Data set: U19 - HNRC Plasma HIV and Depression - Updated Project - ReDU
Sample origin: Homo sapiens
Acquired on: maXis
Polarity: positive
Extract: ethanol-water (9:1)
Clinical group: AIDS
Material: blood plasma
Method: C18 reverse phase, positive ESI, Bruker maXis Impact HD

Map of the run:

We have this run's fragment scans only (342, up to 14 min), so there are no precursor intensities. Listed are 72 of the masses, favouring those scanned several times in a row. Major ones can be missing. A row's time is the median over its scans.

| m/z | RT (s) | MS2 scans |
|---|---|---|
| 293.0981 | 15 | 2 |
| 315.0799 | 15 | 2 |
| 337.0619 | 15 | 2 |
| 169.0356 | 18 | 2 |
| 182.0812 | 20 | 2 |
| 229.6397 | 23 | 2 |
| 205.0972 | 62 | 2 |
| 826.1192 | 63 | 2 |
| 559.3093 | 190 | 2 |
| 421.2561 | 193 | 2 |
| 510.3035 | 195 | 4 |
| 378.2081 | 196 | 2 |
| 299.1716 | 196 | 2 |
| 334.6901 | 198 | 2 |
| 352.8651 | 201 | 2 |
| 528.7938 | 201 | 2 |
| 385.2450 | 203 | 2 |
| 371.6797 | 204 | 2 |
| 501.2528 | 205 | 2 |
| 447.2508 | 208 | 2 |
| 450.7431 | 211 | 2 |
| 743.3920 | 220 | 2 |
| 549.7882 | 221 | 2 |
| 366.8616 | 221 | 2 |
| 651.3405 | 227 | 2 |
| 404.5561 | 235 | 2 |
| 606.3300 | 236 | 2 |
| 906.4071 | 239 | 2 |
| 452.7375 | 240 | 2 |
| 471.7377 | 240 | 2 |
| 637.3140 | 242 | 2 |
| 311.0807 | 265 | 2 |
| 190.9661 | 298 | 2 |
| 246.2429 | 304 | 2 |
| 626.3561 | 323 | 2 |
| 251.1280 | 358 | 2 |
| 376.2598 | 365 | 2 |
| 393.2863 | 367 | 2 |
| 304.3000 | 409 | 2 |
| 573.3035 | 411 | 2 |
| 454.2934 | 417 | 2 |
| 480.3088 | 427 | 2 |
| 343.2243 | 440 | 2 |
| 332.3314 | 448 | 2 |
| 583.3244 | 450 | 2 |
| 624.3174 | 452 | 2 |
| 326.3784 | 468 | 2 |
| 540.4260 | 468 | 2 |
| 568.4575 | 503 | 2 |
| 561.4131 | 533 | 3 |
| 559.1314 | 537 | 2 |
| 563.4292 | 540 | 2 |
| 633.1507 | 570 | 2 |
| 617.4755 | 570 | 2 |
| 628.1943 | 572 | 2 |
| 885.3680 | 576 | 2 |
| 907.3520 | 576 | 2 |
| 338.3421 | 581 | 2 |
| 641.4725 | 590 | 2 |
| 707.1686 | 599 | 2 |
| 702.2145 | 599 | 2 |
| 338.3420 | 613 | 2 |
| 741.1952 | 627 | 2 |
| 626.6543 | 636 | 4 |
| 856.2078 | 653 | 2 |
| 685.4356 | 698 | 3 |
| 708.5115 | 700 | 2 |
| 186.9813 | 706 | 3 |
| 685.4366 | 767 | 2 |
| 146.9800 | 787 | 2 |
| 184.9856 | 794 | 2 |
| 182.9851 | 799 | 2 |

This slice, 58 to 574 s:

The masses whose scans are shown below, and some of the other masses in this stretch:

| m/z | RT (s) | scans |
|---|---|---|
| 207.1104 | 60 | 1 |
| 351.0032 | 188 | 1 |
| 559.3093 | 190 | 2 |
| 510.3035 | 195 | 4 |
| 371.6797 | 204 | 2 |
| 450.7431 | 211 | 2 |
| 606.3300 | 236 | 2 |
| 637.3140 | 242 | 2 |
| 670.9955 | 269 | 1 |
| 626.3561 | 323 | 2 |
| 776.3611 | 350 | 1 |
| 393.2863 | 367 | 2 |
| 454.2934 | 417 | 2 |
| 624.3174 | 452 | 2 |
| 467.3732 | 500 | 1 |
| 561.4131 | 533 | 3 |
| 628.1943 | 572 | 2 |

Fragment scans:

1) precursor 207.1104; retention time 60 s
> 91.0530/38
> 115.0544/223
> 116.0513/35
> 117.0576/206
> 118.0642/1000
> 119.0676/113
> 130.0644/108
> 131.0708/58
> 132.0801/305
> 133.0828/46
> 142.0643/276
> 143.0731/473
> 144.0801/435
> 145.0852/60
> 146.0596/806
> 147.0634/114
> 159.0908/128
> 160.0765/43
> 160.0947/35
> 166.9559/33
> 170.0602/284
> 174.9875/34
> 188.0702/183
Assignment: Composition C9H16N2NaO2+; not identified further. This ion alone may not settle the call. Some main peaks are unassigned, so the spectrum may be mixed.

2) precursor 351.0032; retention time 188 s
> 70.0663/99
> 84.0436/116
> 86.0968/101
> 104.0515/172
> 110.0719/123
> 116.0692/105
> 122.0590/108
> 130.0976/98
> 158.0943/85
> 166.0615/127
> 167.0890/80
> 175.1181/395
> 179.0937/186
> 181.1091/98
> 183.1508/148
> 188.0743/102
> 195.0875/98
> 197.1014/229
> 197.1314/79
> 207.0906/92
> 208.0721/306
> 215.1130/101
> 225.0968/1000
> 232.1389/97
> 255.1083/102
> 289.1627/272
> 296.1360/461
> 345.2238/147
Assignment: By mass alone: 130.0976 C5H12N3O+, 86.0968 C5H12N+. Formula: undetermined. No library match.

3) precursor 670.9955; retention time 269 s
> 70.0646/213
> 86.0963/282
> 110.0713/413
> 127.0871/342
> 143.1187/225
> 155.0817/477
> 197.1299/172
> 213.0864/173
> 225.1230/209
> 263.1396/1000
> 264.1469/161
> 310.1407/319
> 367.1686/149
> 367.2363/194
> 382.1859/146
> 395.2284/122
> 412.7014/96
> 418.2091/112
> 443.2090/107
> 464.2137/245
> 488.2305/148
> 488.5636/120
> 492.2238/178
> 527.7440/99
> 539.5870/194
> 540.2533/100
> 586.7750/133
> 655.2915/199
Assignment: By mass alone: 155.0817 C7H11N2O2+, 127.0871 C6H11N2O+, 110.0713 C5H8N3+, 86.0963 C5H12N+, 70.0646 C4H8N+. Commonly read as 110.0713 (histidine immonium), 86.0963 (leucine or isoleucine immonium), 70.0646 (proline immonium), though other structures fit. Formula: undetermined. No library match.

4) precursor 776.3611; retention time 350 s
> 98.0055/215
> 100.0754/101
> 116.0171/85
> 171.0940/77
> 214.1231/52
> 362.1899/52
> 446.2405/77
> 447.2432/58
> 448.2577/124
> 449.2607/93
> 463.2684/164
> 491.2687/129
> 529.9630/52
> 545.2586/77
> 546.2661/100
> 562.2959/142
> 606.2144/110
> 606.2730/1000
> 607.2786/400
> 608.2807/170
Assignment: Likely Cobicistat, CC(C)c1nc(CN(C)C(=O)NC(CCN2CCOCC2)C(=O)NC(CCC(Cc2ccccc2)NC(=O)OCc2cncs2)Cc2ccccc2)cs1 (C40H53N7O5S2, [M+H]+). Likely class: Carboxylic acids and derivatives.
Peaks: 98.0055 C4H4NS+ (*Cc1cncs1) | 100.0754 C5H10NO+ methylene-morpholinium | 116.0171 C4H6NOS+ (*OCc1cncs1) | 171.0940 C8H15N2S+ (*N(C)Cc1csc(C(C)C)n1) | 214.1231 C14H16NO+ | 606.2730 C32H40N5O5S+
Candidates for C40H53N7O5S2 [M+H]+, with the chance of each: 89% Cobicistat, CC(C)c1nc(CN(C)C(=O)NC(CCN2CCOCC2)C(=O)NC(CCC(Cc2ccccc2)NC(=O)OCc2cncs2)Cc2ccccc2)cs1 | 11% not listed

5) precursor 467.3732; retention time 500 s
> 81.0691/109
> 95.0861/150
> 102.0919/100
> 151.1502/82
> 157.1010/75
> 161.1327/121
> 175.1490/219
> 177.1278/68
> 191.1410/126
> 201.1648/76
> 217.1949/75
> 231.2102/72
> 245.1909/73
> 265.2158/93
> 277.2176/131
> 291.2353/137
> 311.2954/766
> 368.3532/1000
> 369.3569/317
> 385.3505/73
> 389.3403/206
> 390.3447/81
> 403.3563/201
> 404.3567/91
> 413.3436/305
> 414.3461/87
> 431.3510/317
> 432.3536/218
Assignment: Tentative composition C28H51O5+.

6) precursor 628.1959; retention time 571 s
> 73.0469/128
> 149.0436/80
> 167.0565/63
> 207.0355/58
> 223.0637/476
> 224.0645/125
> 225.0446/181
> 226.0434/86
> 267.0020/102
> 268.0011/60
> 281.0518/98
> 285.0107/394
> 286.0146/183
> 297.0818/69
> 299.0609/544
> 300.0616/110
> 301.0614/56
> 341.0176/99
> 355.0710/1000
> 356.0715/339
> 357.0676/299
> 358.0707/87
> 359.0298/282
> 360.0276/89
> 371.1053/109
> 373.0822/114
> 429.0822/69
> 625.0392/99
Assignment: Reads as siloxane background ion.

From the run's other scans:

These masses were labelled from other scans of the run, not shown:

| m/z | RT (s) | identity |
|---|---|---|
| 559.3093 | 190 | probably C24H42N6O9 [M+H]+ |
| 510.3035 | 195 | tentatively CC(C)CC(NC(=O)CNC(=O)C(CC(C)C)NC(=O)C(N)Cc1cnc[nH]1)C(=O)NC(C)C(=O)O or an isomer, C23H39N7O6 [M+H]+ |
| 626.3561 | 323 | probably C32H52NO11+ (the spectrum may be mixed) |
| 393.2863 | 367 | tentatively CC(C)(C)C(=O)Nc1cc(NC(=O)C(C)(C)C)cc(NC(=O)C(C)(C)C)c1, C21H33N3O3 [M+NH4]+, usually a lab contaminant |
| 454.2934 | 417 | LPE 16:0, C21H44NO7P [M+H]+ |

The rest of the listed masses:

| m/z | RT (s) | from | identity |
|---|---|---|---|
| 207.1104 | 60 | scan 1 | probably C9H16N2NaO2+ (the spectrum may be mixed) |
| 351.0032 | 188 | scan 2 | unlabelled |
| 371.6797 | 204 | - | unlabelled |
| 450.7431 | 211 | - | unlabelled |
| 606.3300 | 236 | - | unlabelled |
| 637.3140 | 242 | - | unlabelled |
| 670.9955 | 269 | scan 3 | unlabelled |
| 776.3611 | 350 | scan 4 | likely Cobicistat, C40H53N7O5S2 [M+H]+ |
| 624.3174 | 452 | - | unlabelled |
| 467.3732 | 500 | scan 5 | tentatively C28H51O5+ |
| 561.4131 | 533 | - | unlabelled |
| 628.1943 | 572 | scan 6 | probably a siloxane background ion |